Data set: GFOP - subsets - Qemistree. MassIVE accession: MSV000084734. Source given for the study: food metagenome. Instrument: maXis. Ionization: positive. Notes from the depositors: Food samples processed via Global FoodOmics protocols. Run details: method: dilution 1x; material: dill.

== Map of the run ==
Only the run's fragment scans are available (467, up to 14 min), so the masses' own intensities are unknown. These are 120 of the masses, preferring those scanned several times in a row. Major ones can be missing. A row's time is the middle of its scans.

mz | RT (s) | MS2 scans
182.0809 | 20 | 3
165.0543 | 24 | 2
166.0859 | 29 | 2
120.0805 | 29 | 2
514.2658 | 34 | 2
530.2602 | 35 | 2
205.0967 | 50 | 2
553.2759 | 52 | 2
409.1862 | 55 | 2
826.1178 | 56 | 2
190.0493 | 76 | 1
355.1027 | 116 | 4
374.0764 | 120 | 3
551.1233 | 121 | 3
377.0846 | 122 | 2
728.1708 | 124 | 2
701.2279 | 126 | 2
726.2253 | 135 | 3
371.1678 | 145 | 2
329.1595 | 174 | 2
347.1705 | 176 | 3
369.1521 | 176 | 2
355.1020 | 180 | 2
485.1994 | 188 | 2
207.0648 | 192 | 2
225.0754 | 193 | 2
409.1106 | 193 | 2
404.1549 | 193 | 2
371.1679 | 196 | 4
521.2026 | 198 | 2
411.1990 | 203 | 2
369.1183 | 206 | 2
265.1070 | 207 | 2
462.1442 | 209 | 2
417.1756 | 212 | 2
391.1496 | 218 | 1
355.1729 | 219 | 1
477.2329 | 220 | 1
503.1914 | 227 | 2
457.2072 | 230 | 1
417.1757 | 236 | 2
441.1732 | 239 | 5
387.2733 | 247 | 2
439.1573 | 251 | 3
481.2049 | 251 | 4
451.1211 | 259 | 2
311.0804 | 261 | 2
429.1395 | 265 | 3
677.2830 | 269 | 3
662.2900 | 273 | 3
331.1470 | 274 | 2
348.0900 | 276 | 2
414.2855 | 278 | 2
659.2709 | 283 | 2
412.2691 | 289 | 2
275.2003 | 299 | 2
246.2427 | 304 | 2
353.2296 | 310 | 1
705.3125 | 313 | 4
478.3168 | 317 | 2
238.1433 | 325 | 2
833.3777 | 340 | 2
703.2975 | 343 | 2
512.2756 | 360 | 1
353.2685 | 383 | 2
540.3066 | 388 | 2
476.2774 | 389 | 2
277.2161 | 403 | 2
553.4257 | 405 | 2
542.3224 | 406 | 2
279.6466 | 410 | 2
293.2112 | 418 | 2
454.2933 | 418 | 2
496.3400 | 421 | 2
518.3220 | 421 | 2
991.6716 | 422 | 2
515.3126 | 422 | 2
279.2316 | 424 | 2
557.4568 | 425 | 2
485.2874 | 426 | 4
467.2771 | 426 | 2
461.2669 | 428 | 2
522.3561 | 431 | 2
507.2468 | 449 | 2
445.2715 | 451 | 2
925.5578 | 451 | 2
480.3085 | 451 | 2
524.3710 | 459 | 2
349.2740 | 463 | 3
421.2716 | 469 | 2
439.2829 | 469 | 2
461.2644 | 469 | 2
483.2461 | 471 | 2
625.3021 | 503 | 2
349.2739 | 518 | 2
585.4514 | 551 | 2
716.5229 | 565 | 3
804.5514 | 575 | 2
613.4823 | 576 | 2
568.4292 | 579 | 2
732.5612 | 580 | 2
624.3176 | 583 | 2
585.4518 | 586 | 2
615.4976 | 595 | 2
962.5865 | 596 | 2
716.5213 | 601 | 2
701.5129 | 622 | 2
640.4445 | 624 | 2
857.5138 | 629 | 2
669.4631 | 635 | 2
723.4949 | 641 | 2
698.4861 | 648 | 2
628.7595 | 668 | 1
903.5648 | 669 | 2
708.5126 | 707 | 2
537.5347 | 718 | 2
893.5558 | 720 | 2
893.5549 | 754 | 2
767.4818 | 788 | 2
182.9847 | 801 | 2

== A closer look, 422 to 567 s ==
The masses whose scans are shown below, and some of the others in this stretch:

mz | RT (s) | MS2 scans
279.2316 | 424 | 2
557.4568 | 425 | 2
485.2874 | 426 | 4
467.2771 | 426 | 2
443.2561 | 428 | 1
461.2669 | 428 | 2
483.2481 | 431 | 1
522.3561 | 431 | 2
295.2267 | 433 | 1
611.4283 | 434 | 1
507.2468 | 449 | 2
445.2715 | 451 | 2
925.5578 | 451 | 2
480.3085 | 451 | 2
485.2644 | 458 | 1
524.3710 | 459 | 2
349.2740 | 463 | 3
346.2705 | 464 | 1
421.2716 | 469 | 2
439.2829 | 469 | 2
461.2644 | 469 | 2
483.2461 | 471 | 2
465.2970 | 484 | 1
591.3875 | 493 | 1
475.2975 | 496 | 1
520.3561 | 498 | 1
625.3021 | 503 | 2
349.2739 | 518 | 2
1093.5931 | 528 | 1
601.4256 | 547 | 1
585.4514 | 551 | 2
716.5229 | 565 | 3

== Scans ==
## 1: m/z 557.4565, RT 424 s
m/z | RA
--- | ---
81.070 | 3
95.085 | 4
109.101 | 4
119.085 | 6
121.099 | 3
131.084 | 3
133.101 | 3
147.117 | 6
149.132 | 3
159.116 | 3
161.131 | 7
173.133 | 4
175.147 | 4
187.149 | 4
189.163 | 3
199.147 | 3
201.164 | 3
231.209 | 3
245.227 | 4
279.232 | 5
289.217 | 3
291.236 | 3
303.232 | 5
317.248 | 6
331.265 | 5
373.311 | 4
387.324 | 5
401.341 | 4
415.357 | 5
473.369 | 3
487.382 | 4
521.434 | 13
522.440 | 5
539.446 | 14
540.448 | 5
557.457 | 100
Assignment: Best ion formula, uncertain: C36H61O4+.
Peak assignments:
  81.070 = C6H9+
  95.085 = C7H11+
  109.101 = C8H13+
  119.085 = C9H11+
  133.101 = C10H13+
  147.117 = C11H15+
  149.132 = C11H17+
  161.131 = C12H17+
  173.133 = C13H17+
  175.147 = C13H19+
  189.163 = C14H21+
  199.147 = C15H19+
  201.164 = C15H21+
  245.227 = C18H29+
  279.232 = C18H31O2+
  289.217 = C19H29O2+
  303.232 = C20H31O2+
  317.248 = C21H33O2+
  373.311 = C25H41O2+
  387.324 = C26H43O2+
  401.341 = C27H45O2+
  415.357 = C28H47O2+
  521.434 = C36H57O2+ (loss of 2 H2O)
  539.446 = C36H59O3+ (loss of H2O)
  557.457 = C36H61O4+ (precursor)

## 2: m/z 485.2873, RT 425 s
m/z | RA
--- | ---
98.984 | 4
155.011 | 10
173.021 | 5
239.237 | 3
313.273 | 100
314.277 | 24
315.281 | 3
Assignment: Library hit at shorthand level: LPG 16:0 | C22H45O9P | [M+H]+. Belongs to lysophosphatidylglycerol.
Peak assignments:
  155.011 = C3H8O5P+
  173.021 = C3H10O6P+
  239.237 = C16H31O+
  313.273 = C19H37O3+

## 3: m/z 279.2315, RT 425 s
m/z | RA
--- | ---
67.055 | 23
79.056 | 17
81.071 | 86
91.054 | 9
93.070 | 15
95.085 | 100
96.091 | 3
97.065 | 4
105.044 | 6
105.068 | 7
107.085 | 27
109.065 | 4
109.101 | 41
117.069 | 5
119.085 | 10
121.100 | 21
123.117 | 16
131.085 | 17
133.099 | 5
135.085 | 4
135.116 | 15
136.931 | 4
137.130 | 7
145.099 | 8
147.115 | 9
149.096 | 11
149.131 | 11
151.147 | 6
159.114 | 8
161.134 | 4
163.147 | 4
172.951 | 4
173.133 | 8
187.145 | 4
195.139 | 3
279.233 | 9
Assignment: The ion is C18H31O2+. Likely class: Fatty Acyls.
Peak assignments:
  81.071 = C6H9+
  91.054 = C7H7+
  93.070 = C7H9+
  95.085 = C7H11+
  97.065 = C6H9O+
  107.085 = C8H11+
  109.065 = C7H9O+
  109.101 = C8H13+
  117.069 = C9H9+
  119.085 = C9H11+
  123.117 = C9H15+
  131.085 = C10H11+
  135.116 = C10H15+
  149.096 = C10H13O+
  163.147 = C12H19+
  279.233 = C18H31O2+ (precursor)

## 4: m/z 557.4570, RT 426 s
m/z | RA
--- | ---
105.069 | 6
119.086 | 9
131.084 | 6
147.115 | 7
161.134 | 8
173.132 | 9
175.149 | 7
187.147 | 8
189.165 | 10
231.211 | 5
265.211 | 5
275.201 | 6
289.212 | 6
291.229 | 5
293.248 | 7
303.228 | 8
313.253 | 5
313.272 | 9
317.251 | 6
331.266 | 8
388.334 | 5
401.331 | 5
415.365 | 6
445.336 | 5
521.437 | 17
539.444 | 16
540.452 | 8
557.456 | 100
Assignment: The ion is C36H61O4+.
Peak assignments:
  105.069 = C8H9+
  119.086 = C9H11+
  173.132 = C13H17+
  231.211 = C17H27+
  275.201 = C18H27O2+
  293.248 = C19H33O2+
  313.253 = C22H33O+
  313.272 = C19H37O3+
  388.334 = C26H44O2+•
  521.437 = C36H57O2+ (loss of 2 H2O)
  539.444 = C36H59O3+ (loss of H2O)
  540.452 = C36H60O3+•
  557.456 = C36H61O4+ (precursor)

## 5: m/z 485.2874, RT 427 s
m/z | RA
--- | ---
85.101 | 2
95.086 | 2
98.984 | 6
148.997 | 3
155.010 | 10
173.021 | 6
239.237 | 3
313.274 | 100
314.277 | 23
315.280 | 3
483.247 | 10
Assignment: Lipid LPG 16:0 (C22H45O9P, [M+H]+), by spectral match. Class: lysophosphatidylglycerol.
Peak assignments:
  155.010 = C3H8O5P+
  173.021 = C3H10O6P+
  239.237 = C16H31O+
  313.274 = C19H37O3+

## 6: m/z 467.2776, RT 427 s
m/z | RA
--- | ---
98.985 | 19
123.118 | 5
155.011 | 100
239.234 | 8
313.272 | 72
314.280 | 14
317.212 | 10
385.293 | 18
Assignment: The ion is C22H44O8P+. Likely class: Glycerophospholipids.
Peak assignments:
  155.011 = C3H8O5P+
  313.272 = C19H37O3+
  317.212 = C20H29O3+
  385.293 = C22H41O5+ (loss of H3O3P)

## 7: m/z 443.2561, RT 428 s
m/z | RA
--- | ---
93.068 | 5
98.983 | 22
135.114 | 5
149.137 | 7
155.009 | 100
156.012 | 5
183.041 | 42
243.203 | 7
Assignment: The ion is C23H40O6P+. This ion alone may not settle the call.
Peak assignments:
  98.983 = H4O4P+
  155.009 = C3H8O5P+
  183.041 = C5H12O5P+

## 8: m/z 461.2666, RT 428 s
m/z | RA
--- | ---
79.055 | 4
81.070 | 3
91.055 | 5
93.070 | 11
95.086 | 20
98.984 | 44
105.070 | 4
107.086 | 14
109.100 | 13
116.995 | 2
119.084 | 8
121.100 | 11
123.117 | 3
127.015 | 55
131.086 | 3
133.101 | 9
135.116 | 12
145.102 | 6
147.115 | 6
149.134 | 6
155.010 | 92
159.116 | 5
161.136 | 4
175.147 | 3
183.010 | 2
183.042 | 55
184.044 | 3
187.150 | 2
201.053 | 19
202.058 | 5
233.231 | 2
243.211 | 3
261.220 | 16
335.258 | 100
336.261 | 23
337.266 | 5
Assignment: Tentatively CCC=CCC=CCC=CCCCCCCCC(=O)OCC(O)COP(=O)(O)OCC or a related isomer (C23H41O7P, [M+H]+). Likely class: Glycerophospholipids.
Chance of each structure for C23H41O7P [M+H]+:
  0.43 CCC=CCC=CCC=CCCCCCCCC(=O)OCC(O)COP(=O)(O)OCC
  0.04 CCC=CCC=CCC=CCCCCCCCC(=O)OC(CO)COP(=O)(O)OCC (in silico)
  0.53 something else
Peak assignments:
  91.055 = C7H7+
  93.070 = C7H9+
  95.086 = C7H11+
  98.984 = H4O4P+
  105.070 = C8H9+
  107.086 = C8H11+
  121.100 = C9H13+
  127.015 = C2H8O4P+
  133.101 = C10H13+
  135.116 = C10H15+
  155.010 = C3H8O5P+
  159.116 = C12H15+
  183.042 = C5H12O5P+
  201.053 = C5H14O6P+
  261.220 = C18H29O+
  335.258 = C21H35O3+

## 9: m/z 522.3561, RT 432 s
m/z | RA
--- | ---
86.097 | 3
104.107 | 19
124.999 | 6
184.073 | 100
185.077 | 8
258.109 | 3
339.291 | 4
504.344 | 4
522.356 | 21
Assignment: [M+H]+ of LPC 18:1, C26H52NO7P (rule-based lipid annotation).
Peak assignments:
  104.107 = C5H14NO+
  124.999 = C2H6O4P+
  184.073 = C5H15NO4P+
  504.344 = C26H51NO6P+ (loss of H2O)
  522.356 = C26H53NO7P+ (precursor)

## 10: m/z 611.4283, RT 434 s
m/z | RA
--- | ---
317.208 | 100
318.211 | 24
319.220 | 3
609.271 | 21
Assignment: Best ion formula, uncertain: C36H60NaO6+.
Peak assignments:
  317.208 = C18H30NaO3+

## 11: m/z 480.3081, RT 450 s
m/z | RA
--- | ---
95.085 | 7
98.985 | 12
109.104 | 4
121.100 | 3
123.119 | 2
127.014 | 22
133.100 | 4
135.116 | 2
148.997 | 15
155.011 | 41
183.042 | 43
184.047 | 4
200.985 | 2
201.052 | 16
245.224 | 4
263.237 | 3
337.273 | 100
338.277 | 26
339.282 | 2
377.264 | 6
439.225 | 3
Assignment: Ion C23H47NO7P+, likely [M+NH4]+ of C23H43O7P; structure open. Likely class: Glycerophospholipids.
Chance of each structure for C23H43O7P [M+NH4]+:
  0.45 CCCCCC=CCC=CCCCCCCCC(=O)OCC(O)COP(=O)(O)OCC
  0.06 CCCCCC=CCC=CCCCCCCCC(=O)OCC(O)COP(=O)(OC)OC (in silico)
  0.49 something else
Peak assignments:
  95.085 = C7H11+
  98.985 = H4O4P+
  127.014 = C2H8O4P+
  155.011 = C3H8O5P+
  183.042 = C5H12O5P+
  201.052 = C5H14O6P+
  337.273 = C21H37O3+

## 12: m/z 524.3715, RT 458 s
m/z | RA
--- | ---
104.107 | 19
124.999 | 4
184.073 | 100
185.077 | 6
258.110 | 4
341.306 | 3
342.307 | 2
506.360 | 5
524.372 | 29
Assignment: Fragments are those of a lysophosphatidylcholine. Mass fits LPC 18:0, C26H54NO7P, as [M+H]+.
Peak assignments:
  104.107 = C5H14NO+
  184.073 = C5H15NO4P+
  506.360 = C26H53NO6P+ (loss of H2O)
  524.372 = C26H55NO7P+ (precursor)

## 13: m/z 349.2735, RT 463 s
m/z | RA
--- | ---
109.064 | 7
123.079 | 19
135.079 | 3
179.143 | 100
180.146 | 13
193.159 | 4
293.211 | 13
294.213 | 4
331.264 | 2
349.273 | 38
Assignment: The ion is C22H37O3+.
Peak assignments:
  109.064 = C7H9O+
  123.079 = C8H11O+
  179.143 = C12H19O+
  193.159 = C13H21O+
  293.211 = C18H29O3+ (loss of C4H8)
  349.273 = C22H37O3+ (precursor)

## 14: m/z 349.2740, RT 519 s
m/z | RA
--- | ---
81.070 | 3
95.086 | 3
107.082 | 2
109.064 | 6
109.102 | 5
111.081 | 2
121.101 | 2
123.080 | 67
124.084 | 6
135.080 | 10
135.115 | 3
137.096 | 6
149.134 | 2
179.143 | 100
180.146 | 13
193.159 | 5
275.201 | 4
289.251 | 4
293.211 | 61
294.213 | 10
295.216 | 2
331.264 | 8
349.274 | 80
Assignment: The ion is C22H37O3+.
Peak assignments:
  109.064 = C7H9O+
  109.102 = C8H13+
  123.080 = C8H11O+
  135.080 = C9H11O+
  137.096 = C9H13O+
  179.143 = C12H19O+
  193.159 = C13H21O+
  275.201 = C18H27O2+ (loss of C4H10O)
  293.211 = C18H29O3+ (loss of C4H8)
  331.264 = C22H35O2+ (loss of H2O)
  349.274 = C22H37O3+ (precursor)

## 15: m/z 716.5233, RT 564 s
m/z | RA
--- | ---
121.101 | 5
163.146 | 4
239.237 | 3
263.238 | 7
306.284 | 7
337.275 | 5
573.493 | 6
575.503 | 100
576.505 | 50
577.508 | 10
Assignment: phosphatidylethanolamine; PE 34:2; C39H74NO8P; [M+H]+.
Peak assignments:
  121.101 = C9H13+
  337.275 = C21H37O3+
  575.503 = C37H67O4+

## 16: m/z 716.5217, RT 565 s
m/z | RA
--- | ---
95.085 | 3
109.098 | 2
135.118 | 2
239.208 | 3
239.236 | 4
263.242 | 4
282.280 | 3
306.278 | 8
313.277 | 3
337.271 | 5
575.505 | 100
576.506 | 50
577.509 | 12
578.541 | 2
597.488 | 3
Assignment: phosphatidylethanolamine; PE 34:2; C39H74NO8P; [M+H]+.
Peak assignments:
  239.236 = C16H31O+
  306.278 = C20H36NO+
  337.271 = C21H37O3+
  575.505 = C37H67O4+

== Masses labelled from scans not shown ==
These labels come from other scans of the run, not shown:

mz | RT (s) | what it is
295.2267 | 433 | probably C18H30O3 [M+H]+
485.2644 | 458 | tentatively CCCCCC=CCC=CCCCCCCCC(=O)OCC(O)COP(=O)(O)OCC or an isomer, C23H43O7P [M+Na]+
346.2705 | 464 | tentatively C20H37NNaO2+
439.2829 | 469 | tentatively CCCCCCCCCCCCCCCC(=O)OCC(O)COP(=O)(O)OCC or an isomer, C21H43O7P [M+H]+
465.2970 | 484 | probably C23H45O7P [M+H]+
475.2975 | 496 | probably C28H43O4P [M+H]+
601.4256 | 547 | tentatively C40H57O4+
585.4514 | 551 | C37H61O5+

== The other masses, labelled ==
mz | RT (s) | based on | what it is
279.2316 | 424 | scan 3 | C18H31O2+
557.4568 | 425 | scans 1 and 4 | tentatively C36H61O4+
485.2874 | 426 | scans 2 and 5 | putatively LPG 16:0, C22H45O9P [M+H]+
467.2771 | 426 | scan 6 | C22H44O8P+
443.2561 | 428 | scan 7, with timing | probably [M+H-H2O]+ of the molecule that gives 461.2669 (tentatively CCC=CCC=CCC=CCCCCCCCC(=O)OCC(O)COP(=O)(O)OCC or an isomer)
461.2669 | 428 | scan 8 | tentatively CCC=CCC=CCC=CCCCCCCCC(=O)OCC(O)COP(=O)(O)OCC or an isomer, C23H41O7P [M+H]+
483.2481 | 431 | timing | probably [M+Na]+ of the molecule that gives 461.2669 (tentatively CCC=CCC=CCC=CCCCCCCCC(=O)OCC(O)COP(=O)(O)OCC or an isomer)
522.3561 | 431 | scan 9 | LPC 18:1, C26H52NO7P [M+H]+
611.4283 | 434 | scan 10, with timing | probably [2M+Na]+ of the molecule that gives 295.2267 (C18H30O3)
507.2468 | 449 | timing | probably [M+2Na-H]+ of the molecule that gives 480.3085 (C23H43O7P)
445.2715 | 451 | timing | probably [M+H-H2O]+ of the molecule that gives 480.3085 (C23H43O7P)
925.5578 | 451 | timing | probably [2M+H]+ of the molecule that gives 480.3085 (C23H43O7P)
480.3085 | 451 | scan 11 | probably C23H43O7P [M+NH4]+
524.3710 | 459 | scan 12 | LPC 18:0, C26H54NO7P [M+H]+
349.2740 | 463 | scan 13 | C22H37O3+
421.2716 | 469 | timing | probably [M+H-H2O]+ of the molecule that gives 439.2829 (tentatively CCCCCCCCCCCCCCCC(=O)OCC(O)COP(=O)(O)OCC or an isomer)
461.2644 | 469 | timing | probably [M+Na]+ of the molecule that gives 439.2829 (tentatively CCCCCCCCCCCCCCCC(=O)OCC(O)COP(=O)(O)OCC or an isomer)
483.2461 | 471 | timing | probably [M+2Na-H]+ of the molecule that gives 439.2829 (tentatively CCCCCCCCCCCCCCCC(=O)OCC(O)COP(=O)(O)OCC or an isomer)
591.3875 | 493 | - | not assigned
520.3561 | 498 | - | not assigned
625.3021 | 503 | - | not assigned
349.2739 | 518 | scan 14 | C22H37O3+
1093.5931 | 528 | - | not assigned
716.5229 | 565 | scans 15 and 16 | PE 34:2, C39H74NO8P [M+H]+

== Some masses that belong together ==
- At 428 s, 3 masses probably come from one molecule, tentatively CCC=CCC=CCC=CCCCCCCCC(=O)OCC(O)COP(=O)(O)OCC or an isomer (C23H41O7P): 461.2669 [M+H]+, 483.2481 [M+Na]+ and 443.2561 [M+H-H2O]+.
- At 433 s, 2 masses probably come from one molecule, C18H30O3: 295.2267 [M+H]+ and 611.4283 [2M+Na]+.
- At 451 s, 4 masses probably come from one molecule, C23H43O7P: 480.3085 [M+NH4]+, 445.2715 [M+H-H2O]+, 507.2468 [M+2Na-H]+ and 925.5578 [2M+H]+.
- At 469 s, 4 masses probably come from one molecule, tentatively CCCCCCCCCCCCCCCC(=O)OCC(O)COP(=O)(O)OCC or an isomer (C21H43O7P): 439.2829 [M+H]+, 461.2644 [M+Na]+, 421.2716 [M+H-H2O]+ and 483.2461 [M+2Na-H]+.